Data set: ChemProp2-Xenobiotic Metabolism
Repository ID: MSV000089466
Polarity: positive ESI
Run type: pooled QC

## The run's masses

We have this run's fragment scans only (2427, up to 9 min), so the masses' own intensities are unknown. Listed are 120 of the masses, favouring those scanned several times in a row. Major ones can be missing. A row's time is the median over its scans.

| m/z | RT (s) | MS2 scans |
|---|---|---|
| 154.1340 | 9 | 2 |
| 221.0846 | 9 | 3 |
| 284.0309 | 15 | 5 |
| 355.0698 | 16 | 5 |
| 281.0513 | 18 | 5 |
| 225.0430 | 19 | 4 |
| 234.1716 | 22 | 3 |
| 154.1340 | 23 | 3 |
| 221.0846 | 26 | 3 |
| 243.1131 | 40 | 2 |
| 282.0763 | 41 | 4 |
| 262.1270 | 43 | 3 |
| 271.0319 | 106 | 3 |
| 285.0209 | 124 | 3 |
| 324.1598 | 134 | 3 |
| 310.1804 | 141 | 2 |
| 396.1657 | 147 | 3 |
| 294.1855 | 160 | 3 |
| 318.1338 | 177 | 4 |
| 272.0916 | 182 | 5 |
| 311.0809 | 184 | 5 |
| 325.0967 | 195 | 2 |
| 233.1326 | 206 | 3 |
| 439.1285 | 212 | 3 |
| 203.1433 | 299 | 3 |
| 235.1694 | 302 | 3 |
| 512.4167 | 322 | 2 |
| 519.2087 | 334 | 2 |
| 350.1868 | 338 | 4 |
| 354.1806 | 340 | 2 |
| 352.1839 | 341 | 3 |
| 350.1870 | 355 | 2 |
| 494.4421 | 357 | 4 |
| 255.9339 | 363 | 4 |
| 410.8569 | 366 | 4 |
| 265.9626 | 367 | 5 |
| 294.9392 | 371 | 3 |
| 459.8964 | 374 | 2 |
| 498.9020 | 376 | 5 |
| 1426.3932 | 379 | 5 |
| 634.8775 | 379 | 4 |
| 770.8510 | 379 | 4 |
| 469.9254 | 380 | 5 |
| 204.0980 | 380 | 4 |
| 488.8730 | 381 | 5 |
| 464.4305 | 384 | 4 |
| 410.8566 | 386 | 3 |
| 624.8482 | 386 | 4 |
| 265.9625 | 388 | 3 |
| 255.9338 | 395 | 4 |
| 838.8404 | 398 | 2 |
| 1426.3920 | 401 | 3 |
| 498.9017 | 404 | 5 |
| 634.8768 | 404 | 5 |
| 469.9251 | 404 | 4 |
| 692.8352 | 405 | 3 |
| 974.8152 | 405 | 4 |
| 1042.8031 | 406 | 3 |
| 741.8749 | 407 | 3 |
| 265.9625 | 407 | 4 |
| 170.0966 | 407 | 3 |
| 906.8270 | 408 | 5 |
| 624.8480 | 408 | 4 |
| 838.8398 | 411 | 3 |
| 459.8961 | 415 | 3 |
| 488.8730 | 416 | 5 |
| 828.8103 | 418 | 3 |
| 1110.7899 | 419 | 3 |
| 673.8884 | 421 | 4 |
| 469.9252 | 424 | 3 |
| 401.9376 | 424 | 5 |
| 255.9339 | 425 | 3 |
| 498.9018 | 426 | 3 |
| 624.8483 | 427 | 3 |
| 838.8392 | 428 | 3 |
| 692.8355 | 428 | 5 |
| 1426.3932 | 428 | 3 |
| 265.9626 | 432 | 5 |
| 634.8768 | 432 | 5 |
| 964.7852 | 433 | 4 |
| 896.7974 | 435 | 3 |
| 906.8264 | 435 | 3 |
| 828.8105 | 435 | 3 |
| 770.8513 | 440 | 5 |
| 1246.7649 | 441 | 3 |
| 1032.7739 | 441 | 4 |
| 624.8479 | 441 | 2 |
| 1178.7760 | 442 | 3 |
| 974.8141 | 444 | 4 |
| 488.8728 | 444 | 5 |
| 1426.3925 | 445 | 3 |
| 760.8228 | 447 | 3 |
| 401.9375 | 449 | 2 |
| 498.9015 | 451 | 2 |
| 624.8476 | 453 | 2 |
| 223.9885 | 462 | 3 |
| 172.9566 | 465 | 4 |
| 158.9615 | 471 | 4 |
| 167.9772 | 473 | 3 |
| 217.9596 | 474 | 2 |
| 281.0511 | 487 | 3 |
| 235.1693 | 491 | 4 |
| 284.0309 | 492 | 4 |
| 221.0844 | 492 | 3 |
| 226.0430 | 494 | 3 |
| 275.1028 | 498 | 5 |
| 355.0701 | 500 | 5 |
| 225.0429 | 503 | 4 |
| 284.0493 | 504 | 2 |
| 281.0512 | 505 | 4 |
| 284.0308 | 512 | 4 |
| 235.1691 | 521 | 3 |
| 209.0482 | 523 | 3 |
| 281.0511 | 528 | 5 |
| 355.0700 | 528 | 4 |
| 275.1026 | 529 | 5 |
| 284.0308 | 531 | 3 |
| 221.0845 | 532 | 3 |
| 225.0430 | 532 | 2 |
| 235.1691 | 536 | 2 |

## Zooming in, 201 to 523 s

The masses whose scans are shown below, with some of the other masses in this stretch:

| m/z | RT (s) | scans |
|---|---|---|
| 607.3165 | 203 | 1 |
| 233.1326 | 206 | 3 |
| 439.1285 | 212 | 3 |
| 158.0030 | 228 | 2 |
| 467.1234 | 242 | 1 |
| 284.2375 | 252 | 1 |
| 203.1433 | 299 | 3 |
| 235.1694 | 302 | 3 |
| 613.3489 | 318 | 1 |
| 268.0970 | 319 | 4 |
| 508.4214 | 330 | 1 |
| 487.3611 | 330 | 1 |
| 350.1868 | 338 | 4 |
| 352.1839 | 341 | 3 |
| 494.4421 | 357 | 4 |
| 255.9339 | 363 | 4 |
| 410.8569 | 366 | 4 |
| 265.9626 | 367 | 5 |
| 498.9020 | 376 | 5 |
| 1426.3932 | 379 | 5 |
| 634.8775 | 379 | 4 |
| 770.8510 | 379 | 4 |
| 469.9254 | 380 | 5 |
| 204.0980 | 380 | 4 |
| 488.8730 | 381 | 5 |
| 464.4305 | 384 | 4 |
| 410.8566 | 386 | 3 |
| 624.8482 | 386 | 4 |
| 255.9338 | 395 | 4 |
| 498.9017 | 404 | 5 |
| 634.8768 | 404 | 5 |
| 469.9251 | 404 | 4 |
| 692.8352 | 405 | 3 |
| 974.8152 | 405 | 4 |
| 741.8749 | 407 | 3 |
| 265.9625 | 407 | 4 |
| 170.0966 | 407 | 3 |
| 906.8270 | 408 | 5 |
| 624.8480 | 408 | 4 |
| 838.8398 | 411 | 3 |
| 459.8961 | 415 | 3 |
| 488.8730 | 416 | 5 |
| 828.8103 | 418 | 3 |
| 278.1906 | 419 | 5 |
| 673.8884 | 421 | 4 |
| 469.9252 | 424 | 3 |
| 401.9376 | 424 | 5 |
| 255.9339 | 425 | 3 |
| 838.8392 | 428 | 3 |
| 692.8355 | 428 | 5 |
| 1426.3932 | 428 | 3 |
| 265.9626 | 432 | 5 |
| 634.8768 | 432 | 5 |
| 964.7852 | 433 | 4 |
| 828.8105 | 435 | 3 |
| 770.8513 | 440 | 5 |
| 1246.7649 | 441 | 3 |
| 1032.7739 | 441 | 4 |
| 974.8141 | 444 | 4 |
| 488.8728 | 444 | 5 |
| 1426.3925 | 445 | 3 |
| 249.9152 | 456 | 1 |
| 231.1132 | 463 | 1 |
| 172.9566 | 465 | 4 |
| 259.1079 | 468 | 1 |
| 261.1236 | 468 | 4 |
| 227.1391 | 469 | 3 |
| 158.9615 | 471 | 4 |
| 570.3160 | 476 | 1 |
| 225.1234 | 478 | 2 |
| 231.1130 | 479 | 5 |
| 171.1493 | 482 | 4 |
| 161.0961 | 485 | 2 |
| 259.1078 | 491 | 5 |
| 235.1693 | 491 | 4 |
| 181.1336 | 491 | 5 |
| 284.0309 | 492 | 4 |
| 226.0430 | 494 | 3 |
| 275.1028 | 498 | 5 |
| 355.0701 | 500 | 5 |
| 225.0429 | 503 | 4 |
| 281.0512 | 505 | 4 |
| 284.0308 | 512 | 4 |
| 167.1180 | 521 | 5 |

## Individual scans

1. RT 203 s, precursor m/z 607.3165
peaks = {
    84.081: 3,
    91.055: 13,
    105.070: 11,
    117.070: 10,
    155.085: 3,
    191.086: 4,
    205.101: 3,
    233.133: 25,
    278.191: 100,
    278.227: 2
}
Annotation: Low-mass fragments fit 117.070 C9H9+, 105.070 C8H9+, 91.055 C7H7+. Ranked ion formulas (unconfirmed): C38H43N2O5+ 0.32; C30H47N4O7S+ 0.23. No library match.

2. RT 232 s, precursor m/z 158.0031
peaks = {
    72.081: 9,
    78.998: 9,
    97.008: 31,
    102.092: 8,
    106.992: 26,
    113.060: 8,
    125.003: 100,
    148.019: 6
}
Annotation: No confident formula. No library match.

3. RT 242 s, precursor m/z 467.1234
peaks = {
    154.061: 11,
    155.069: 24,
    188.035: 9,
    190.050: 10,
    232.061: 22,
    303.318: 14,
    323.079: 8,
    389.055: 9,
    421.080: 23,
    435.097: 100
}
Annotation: Mass differences fit CH4O to 435.097. Low-mass fragments fit 154.061 C6H8N3O2+. No confident formula. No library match.

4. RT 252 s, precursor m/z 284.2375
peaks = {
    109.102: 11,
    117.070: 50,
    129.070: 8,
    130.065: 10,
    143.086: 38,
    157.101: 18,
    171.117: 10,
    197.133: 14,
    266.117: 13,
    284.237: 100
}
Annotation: Ion C20H30N+, likely [M+H]+ of C20H29N; structure open.
Annotated peaks: 284.237: C20H30N+ (precursor); 197.133: C15H17+ loss of C5H13N; 171.117: C13H15+; 157.101: C12H13+; 143.086: C11H11+; 130.065: C9H8N+; 129.070: C10H9+; 117.070: C9H9+; 109.102: C8H13+
Chance of each structure for C20H29N [M+H]+: CN(C)CCC=C1c2ccccc2CCC2CCCCC12 0.28; not listed 0.72

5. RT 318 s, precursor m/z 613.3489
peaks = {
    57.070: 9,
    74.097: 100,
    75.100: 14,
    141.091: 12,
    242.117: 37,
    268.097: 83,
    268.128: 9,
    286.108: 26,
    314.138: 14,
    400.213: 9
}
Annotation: Low-mass fragments fit 141.091 C8H13O2+, 57.070 C4H9+. No confident formula. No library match.

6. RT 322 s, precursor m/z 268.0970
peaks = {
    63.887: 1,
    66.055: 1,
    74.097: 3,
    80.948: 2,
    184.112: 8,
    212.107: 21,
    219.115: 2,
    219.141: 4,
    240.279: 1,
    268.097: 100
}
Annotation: Ion formula C16H14NO3+; adduct and structure open. Class: Coumarins and derivatives. This scan alone may not settle the call.
Annotated peaks: 268.097: C16H14NO3+ (precursor); 212.107: C14H14NO+ loss of C2O2; 184.112: C13H14N+ loss of C3O3

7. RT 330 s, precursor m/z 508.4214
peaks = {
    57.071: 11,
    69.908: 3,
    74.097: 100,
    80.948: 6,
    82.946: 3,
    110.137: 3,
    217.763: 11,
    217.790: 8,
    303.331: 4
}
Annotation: Low-mass fragments fit 74.097 C4H12N+. Ranked ion formulas (unconfirmed): C27H58NO7+ 0.28. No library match.

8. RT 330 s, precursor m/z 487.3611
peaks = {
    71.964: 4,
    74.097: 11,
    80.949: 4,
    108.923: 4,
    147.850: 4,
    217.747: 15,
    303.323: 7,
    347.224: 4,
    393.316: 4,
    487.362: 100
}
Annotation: Ion formula C25H52NaO7+; adduct and structure open. Another ion of the same compound would help confirm this.

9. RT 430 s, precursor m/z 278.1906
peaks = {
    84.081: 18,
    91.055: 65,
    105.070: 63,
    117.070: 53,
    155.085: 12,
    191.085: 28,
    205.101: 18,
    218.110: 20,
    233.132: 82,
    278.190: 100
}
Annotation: Ion formula C20H24N+; adduct and structure open. Class: Dibenzocycloheptenes.
Annotated peaks: 278.190: C20H24N+ (precursor); 233.132: C18H17+ loss of C2H7N; 218.110: C17H14+•; 191.085: C15H11+ loss of C5H13N; 155.085: C12H11+; 117.070: C9H9+; 105.070: C8H9+; 91.055: C7H7+; 84.081: C5H10N+

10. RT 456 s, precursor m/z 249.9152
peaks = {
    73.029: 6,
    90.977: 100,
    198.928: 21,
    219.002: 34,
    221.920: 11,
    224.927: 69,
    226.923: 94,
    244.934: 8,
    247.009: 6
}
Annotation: Reads as inorganic or metal-containing ion.

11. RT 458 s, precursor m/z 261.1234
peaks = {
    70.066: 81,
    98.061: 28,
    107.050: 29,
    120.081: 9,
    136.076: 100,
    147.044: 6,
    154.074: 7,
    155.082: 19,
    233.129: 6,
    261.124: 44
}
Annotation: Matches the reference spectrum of cyclo(tyrosyl-prolyl). Formula C14H16N2O3, ion [M+H]+, structure c1cc(CC2N=C(O)C3CCCN3C2=O)ccc1O. Regioisomers cannot be ruled out by MS2. (Carboxylic acids and derivatives).
Annotated peaks: 261.124: C14H17N2O3+ (precursor); 233.129: C13H17N2O2+ loss of CO; 155.082: C7H11N2O2+; 147.044: C9H7O2+; 136.076: C8H10NO+ tyrosine immonium; 107.050: C7H7O+ hydroxybenzyl; 98.061: C5H8NO+; 70.066: C4H8N+ pyrrolinium (proline/pyrrolidine immonium)

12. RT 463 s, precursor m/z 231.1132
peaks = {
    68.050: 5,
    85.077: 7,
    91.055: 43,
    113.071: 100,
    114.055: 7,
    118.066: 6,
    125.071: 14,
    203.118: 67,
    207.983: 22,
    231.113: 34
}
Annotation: Ion C13H15N2O2+, likely [M+H]+ of C13H14N2O2; structure open.
Annotated peaks: 231.113: C13H15N2O2+ (precursor); 203.118: C12H15N2O+ loss of CO; 125.071: C6H9N2O+; 118.066: C8H8N+; 114.055: C5H8NO2+; 113.071: C5H9N2O+; 91.055: C7H7+; 85.077: C4H9N2+; 68.050: C4H6N+
Chance of each structure for C13H14N2O2 [M+H]+: 2-benzyl-4-(dimethylaminomethylidene)-1,3-oxazol-5-one, CN(C)C=C1N=C(Cc2ccccc2)OC1=O 0.10; not listed 0.90

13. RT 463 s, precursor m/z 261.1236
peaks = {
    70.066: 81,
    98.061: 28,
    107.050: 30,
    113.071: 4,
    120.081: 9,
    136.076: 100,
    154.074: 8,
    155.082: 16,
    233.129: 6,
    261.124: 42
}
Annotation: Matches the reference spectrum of cyclo(tyrosyl-prolyl). Formula C14H16N2O3, ion [M+H]+, structure O=C1C(Cc2ccc(O)cc2)N=C(O)C2CCCN12. Class: Organic acids and derivatives / Carboxylic acids and derivatives.
Annotated peaks: 261.124: C14H17N2O3+ (precursor); 233.129: C13H17N2O2+ loss of CO; 155.082: C7H11N2O2+; 136.076: C8H10NO+ tyrosine immonium; 113.071: C5H9N2O+; 107.050: C7H7O+ hydroxybenzyl; 98.061: C5H8NO+; 70.066: C4H8N+ pyrrolinium (proline/pyrrolidine immonium)

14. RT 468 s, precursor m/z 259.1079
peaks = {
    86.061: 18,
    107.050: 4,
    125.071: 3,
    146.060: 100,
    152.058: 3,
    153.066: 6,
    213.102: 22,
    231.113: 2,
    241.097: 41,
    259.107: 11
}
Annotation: Ion formula C14H15N2O3+; adduct and structure open.
Annotated peaks: 259.107: C14H15N2O3+ (precursor); 241.097: C14H13N2O2+ loss of H2O; 213.102: C13H13N2O+ loss of CH2O2; 153.066: C7H9N2O2+; 146.060: C9H8NO+; 107.050: C7H7O+; 86.061: C4H8NO+
Chance of each structure for C14H14N2O3 [M+H]+: O=C1C(=Cc2ccccc2)NC(=O)C2(O)CCCN12 0.15; O=C1CCCN1C(=O)Cc1c[nH]c2ccc(O)cc12 (in silico) 0.05; not listed 0.80

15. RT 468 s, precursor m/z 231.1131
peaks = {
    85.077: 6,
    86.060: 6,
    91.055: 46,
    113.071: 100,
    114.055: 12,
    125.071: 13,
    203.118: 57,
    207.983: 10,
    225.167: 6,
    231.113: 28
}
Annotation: Ion C13H15N2O2+, likely [M+H]+ of C13H14N2O2; structure open.
Annotated peaks: 231.113: C13H15N2O2+ (precursor); 203.118: C12H15N2O+ loss of CO; 125.071: C6H9N2O+; 114.055: C5H8NO2+; 113.071: C5H9N2O+; 91.055: C7H7+; 86.060: C4H8NO+; 85.077: C4H9N2+

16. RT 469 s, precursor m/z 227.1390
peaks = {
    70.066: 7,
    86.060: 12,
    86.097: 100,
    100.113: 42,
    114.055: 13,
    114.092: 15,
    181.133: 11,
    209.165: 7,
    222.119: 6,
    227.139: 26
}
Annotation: Ion C11H19N2O3+, likely [M+H]+ of C11H18N2O3; structure open. Class: Carboxylic acids and derivatives.
Annotated peaks: 227.139: C11H19N2O3+ (precursor); 181.133: C10H17N2O+ loss of CH2O2; 114.092: C6H12NO+; 114.055: C5H8NO2+; 100.113: C6H14N+; 86.097: C5H12N+; 86.060: C4H8NO+; 70.066: C4H8N+
Chance of each structure for C11H18N2O3 [M+H]+: cyclo(L-Leu-L-4-Hyp), CC(C)CC1NC(=O)C2CC(O)CN2C1=O 0.15; CC(C)CC1NC(=O)C2C(O)CCN2C1=O 0.11; CCC(C)C1NC(=O)C2CC(O)CN2C1=O 0.06; CCC(C)C1NC(=O)C2C(O)CCN2C1=O 0.04; CC(C)CC1N=C(O)C2CCC(O)N2C1=O 0.03; not listed 0.61

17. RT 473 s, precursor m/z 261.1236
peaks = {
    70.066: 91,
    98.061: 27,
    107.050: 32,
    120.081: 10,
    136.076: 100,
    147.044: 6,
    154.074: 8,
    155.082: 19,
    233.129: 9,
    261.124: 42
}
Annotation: Level 2: cyclo(tyrosyl-prolyl) | C14H16N2O3 | [M+H]+ | O=C1C(Cc2ccc(O)cc2)N=C(O)C2CCCN12 Regioisomers cannot be ruled out by MS2. Class: Organic acids and derivatives / Carboxylic acids and derivatives.
Annotated peaks: 261.124: C14H17N2O3+ (precursor); 233.129: C13H17N2O2+ loss of CO; 155.082: C7H11N2O2+; 147.044: C9H7O2+; 136.076: C8H10NO+ tyrosine immonium; 107.050: C7H7O+ hydroxybenzyl; 98.061: C5H8NO+; 70.066: C4H8N+ pyrrolinium (proline/pyrrolidine immonium)

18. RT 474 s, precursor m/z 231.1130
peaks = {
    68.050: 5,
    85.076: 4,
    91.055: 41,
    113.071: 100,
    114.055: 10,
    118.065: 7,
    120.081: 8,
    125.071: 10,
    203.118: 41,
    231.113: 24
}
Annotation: Ion C13H15N2O2+, likely [M+H]+ of C13H14N2O2; structure open.
Annotated peaks: 231.113: C13H15N2O2+ (precursor); 203.118: C12H15N2O+ loss of CO; 125.071: C6H9N2O+; 120.081: C8H10N+; 118.065: C8H8N+; 114.055: C5H8NO2+; 113.071: C5H9N2O+; 91.055: C7H7+; 85.076: C4H9N2+; 68.050: C4H6N+
Chance of each structure for C13H14N2O2 [M+H]+: 2-benzyl-4-(dimethylaminomethylidene)-1,3-oxazol-5-one, CN(C)C=C1N=C(Cc2ccccc2)OC1=O 0.10; not listed 0.90

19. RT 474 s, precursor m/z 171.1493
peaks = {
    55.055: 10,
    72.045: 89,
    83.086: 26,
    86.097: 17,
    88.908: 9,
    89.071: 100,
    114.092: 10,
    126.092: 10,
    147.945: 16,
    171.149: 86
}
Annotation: Ion C9H19N2O+, likely [M+H]+ of C9H18N2O; structure open.
Annotated peaks: 171.149: C9H19N2O+ (precursor); 126.092: C7H12NO+ loss of C2H7N; 114.092: C6H12NO+ loss of C3H7N; 89.071: C3H9N2O+ loss of C6H10; 86.097: C5H12N+ loss of C4H7NO; 83.086: C6H11+ loss of C3H8N2O; 72.045: C3H6NO+ loss of C6H13N; 55.055: C4H7+
Chance of each structure for C9H18N2O [M+H]+: 3-Cyclohexyl-1,1-dimethylurea, CN(C)C(=O)NC1CCCCC1 0.19; not listed 0.81

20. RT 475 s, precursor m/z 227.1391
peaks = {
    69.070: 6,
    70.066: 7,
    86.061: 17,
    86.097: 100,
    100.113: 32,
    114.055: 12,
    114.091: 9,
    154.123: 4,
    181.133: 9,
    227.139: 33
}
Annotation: Ion C11H19N2O3+, likely [M+H]+ of C11H18N2O3; structure open. Class: Carboxylic acids and derivatives.
Annotated peaks: 227.139: C11H19N2O3+ (precursor); 181.133: C10H17N2O+ loss of CH2O2; 154.123: C9H16NO+ loss of C2H3NO2; 114.091: C6H12NO+; 114.055: C5H8NO2+; 100.113: C6H14N+; 86.097: C5H12N+; 86.061: C4H8NO+; 70.066: C4H8N+; 69.070: C5H9+
Chance of each structure for C11H18N2O3 [M+H]+: cyclo(L-Leu-L-4-Hyp), CC(C)CC1NC(=O)C2CC(O)CN2C1=O 0.15; CC(C)CC1NC(=O)C2C(O)CCN2C1=O 0.11; CCC(C)C1NC(=O)C2CC(O)CN2C1=O 0.06; CCC(C)C1NC(=O)C2C(O)CCN2C1=O 0.04; CC(C)CC1N=C(O)C2CCC(O)N2C1=O 0.03; not listed 0.61

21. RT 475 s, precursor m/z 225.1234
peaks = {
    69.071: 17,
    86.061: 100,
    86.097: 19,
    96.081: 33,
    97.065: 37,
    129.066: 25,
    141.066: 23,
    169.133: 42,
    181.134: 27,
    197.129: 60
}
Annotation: Ion formula C11H17N2O3+; adduct and structure open.
Annotated peaks: 197.129: C10H17N2O2+ loss of CO; 181.134: C10H17N2O+ loss of CO2; 169.133: C9H17N2O+ loss of C2O2; 141.066: C6H9N2O2+ loss of C5H8O; 129.066: C5H9N2O2+ loss of C6H8O; 97.065: C6H9O+; 96.081: C6H10N+; 86.097: C5H12N+; 86.061: C4H8NO+; 69.071: C5H9+

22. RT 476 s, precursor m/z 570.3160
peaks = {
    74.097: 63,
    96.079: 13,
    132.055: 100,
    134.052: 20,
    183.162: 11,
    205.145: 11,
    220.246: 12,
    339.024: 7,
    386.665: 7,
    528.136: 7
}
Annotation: Low-mass fragments fit 74.097 C4H12N+. Ranked ion formulas (unconfirmed): C27H50NNaO8P+ 0.10. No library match.

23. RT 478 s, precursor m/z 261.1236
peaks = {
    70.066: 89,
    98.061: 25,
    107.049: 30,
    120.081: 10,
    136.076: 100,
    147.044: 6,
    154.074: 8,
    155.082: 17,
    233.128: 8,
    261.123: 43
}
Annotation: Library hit: cyclo(tyrosyl-prolyl); C14H16N2O3; [M+H]+; O=C1C(Cc2ccc(O)cc2)N=C(O)C2CCCN12. Stereochemistry is not determined. (Organic acids and derivatives > Carboxylic acids and derivatives).
Annotated peaks: 261.123: C14H17N2O3+ (precursor); 233.128: C13H17N2O2+ loss of CO; 155.082: C7H11N2O2+; 147.044: C9H7O2+; 136.076: C8H10NO+ tyrosine immonium; 107.049: C7H7O+ hydroxybenzyl; 98.061: C5H8NO+; 70.066: C4H8N+ pyrrolinium (proline/pyrrolidine immonium)

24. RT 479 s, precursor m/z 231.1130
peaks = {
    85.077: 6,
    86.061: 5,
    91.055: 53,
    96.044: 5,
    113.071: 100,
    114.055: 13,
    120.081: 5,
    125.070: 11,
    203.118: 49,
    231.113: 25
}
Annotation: Ion C13H15N2O2+, likely [M+H]+ of C13H14N2O2; structure open.
Annotated peaks: 231.113: C13H15N2O2+ (precursor); 203.118: C12H15N2O+ loss of CO; 125.070: C6H9N2O+; 120.081: C8H10N+; 114.055: C5H8NO2+; 113.071: C5H9N2O+; 96.044: C5H6NO+; 91.055: C7H7+; 86.061: C4H8NO+; 85.077: C4H9N2+

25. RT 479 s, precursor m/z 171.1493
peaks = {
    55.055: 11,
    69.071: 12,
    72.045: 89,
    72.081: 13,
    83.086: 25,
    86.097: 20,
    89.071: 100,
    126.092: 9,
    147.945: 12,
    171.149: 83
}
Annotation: Ion C9H19N2O+, likely [M+H]+ of C9H18N2O; structure open.
Annotated peaks: 171.149: C9H19N2O+ (precursor); 126.092: C7H12NO+ loss of C2H7N; 89.071: C3H9N2O+ loss of C6H10; 86.097: C5H12N+ loss of C4H7NO; 83.086: C6H11+ loss of C3H8N2O; 72.081: C4H10N+ loss of C5H9NO; 72.045: C3H6NO+ loss of C6H13N; 69.071: C5H9+; 55.055: C4H7+
Chance of each structure for C9H18N2O [M+H]+: 3-Cyclohexyl-1,1-dimethylurea, CN(C)C(=O)NC1CCCCC1 0.19; not listed 0.81

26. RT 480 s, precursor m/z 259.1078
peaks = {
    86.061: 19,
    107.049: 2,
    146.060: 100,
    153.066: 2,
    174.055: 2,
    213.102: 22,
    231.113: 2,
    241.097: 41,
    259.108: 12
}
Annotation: Ion formula C14H15N2O3+; adduct and structure open.
Annotated peaks: 259.108: C14H15N2O3+ (precursor); 241.097: C14H13N2O2+ loss of H2O; 213.102: C13H13N2O+ loss of CH2O2; 146.060: C9H8NO+; 86.061: C4H8NO+
Chance of each structure for C14H14N2O3 [M+H]+: O=C1C(=Cc2ccccc2)NC(=O)C2(O)CCCN12 0.15; O=C1CCCN1C(=O)Cc1c[nH]c2ccc(O)cc12 (in silico) 0.05; not listed 0.80

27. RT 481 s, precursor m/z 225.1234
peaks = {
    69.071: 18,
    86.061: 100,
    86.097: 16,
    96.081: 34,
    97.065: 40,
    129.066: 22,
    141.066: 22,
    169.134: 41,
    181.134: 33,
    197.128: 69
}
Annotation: Ion formula C11H17N2O3+; adduct and structure open.
Annotated peaks: 197.128: C10H17N2O2+ loss of CO; 181.134: C10H17N2O+ loss of CO2; 169.134: C9H17N2O+ loss of C2O2; 141.066: C6H9N2O2+ loss of C5H8O; 129.066: C5H9N2O2+ loss of C6H8O; 97.065: C6H9O+; 96.081: C6H10N+; 86.097: C5H12N+; 86.061: C4H8NO+; 69.071: C5H9+

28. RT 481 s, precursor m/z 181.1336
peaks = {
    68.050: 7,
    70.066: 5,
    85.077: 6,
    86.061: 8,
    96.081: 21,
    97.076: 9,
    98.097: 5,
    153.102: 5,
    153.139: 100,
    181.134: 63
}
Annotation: Ion formula C10H17N2O+; adduct and structure open. Class: Carboxylic acids and derivatives.
Annotated peaks: 181.134: C10H17N2O+ (precursor); 153.139: C9H17N2+ loss of CO; 153.102: C8H13N2O+ loss of C2H4; 98.097: C6H12N+ loss of C4H5NO; 97.076: C5H9N2+ loss of C5H8O; 96.081: C6H10N+ loss of C4H7NO; 86.061: C4H8NO+ loss of C6H9N; 85.077: C4H9N2+ loss of C6H8O; 70.066: C4H8N+; 68.050: C4H6N+

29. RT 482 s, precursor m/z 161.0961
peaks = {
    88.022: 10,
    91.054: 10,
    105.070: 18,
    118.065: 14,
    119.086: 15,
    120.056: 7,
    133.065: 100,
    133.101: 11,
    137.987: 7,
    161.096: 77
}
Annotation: Ion formula C11H13O+; adduct and structure open.
Annotated peaks: 161.096: C11H13O+ (precursor); 133.101: C10H13+ loss of CO; 133.065: C9H9O+ loss of C2H4; 119.086: C9H11+ loss of C2H2O; 105.070: C8H9+ loss of C3H4O; 91.054: C7H7+ loss of C4H6O
Chance of each structure for C11H14O2 [M+H-H2O]+: 3-(4-ethylphenyl)propanoic Acid, CCc1ccc(CCC(=O)O)cc1 0.12; Ethyl 3-phenylpropionate, CCOC(=O)CCc1ccccc1 0.06; not listed 0.82

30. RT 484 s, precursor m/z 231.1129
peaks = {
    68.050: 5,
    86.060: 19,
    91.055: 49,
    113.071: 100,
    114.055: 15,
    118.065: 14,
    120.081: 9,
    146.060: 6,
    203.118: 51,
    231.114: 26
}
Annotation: Ion C13H15N2O2+, likely [M+H]+ of C13H14N2O2; structure open.
Annotated peaks: 231.114: C13H15N2O2+ (precursor); 203.118: C12H15N2O+ loss of CO; 146.060: C9H8NO+ loss of C4H7NO; 120.081: C8H10N+; 118.065: C8H8N+; 114.055: C5H8NO2+; 113.071: C5H9N2O+; 91.055: C7H7+; 86.060: C4H8NO+; 68.050: C4H6N+

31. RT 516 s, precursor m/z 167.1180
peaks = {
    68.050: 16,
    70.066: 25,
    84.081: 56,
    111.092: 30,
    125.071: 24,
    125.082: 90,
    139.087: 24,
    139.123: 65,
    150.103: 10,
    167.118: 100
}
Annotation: Ion formula C9H15N2O+; adduct and structure open.
Annotated peaks: 167.118: C9H15N2O+ (precursor); 139.123: C8H15N2+ loss of CO; 139.087: C7H11N2O+ loss of C2H4; 125.071: C6H9N2O+ loss of C3H6; 111.092: C6H11N2+ loss of C3H4O; 84.081: C5H10N+ loss of C4H5NO; 70.066: C4H8N+ loss of C5H7NO; 68.050: C4H6N+ loss of C5H9NO

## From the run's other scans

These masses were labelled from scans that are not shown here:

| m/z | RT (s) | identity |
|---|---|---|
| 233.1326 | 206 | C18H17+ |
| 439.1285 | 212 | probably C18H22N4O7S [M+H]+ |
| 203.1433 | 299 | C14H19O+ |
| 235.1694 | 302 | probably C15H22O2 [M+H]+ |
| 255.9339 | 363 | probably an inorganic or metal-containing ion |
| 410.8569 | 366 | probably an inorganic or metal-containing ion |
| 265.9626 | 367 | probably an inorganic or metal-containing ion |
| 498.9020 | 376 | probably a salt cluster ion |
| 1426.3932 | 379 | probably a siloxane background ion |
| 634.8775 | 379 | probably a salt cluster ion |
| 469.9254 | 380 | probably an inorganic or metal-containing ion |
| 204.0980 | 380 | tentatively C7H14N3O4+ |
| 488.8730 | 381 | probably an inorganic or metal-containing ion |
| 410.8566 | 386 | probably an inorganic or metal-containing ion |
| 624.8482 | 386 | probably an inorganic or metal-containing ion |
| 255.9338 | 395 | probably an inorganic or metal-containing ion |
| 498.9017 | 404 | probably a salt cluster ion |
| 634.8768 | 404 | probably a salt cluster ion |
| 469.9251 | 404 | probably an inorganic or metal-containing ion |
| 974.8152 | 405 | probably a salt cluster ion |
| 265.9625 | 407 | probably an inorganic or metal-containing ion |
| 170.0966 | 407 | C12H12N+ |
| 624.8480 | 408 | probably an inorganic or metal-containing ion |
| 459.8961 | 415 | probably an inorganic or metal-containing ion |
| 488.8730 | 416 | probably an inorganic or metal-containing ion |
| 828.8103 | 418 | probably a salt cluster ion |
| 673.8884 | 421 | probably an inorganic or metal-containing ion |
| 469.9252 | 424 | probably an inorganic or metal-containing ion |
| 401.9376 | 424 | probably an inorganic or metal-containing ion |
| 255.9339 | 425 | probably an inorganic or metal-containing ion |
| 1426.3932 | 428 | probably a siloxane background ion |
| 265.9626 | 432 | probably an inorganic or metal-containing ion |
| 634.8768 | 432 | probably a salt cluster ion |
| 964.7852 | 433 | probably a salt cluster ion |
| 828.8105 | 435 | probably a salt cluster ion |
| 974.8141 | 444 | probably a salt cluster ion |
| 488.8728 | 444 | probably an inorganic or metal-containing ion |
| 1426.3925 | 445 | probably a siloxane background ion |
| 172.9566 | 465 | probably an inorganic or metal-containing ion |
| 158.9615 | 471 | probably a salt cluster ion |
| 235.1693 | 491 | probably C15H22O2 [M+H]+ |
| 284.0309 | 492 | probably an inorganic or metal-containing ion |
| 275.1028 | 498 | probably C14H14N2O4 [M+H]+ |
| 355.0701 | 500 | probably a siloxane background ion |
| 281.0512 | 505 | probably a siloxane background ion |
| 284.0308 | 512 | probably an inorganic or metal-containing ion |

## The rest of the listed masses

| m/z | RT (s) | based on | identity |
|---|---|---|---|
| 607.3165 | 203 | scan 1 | unknown |
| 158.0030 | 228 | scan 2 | unknown |
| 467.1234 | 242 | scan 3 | unknown |
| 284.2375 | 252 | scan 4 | probably C20H29N [M+H]+ |
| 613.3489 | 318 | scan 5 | unknown |
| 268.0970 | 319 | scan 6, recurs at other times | probably C16H14NO3+ (perhaps background, or a peak's tail) |
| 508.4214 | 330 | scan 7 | unknown |
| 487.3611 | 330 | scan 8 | probably C25H52NaO7+ |
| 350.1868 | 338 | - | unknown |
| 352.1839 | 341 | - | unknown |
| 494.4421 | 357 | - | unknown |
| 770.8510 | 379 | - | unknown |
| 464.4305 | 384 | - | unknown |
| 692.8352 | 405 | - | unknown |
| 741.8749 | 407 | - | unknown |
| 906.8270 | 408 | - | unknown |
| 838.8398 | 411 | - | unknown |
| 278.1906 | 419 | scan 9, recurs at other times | C20H24N+ (perhaps background, or a peak's tail) |
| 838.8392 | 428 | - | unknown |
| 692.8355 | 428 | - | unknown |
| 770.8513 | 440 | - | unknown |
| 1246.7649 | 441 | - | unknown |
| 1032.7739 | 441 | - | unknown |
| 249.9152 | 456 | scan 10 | probably an inorganic or metal-containing ion |
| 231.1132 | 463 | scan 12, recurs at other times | probably C13H14N2O2 [M+H]+ (perhaps background, or a peak's tail) |
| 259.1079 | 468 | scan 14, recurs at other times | C14H15N2O3+ (perhaps background, or a peak's tail) |
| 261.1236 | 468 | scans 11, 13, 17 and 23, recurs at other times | putatively cyclo(tyrosyl-prolyl), C14H16N2O3 [M+H]+ (perhaps background, or a peak's tail) |
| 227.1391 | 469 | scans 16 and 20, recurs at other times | probably C11H18N2O3 [M+H]+ (perhaps background, or a peak's tail) |
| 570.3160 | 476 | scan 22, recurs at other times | unknown (perhaps background, or a peak's tail) |
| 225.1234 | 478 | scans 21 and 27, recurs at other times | C11H17N2O3+ (perhaps background, or a peak's tail) |
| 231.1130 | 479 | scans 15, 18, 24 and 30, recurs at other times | probably C13H14N2O2 [M+H]+ (perhaps background, or a peak's tail) |
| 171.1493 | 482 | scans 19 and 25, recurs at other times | probably C9H18N2O [M+H]+ (perhaps background, or a peak's tail) |
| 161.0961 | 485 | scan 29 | C11H13O+ |
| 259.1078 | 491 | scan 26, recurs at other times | C14H15N2O3+ (perhaps background, or a peak's tail) |
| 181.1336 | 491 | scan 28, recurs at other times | C10H17N2O+ (perhaps background, or a peak's tail) |
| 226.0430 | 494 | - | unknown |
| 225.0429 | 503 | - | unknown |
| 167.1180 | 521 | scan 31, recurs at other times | C9H15N2O+ (perhaps background, or a peak's tail) |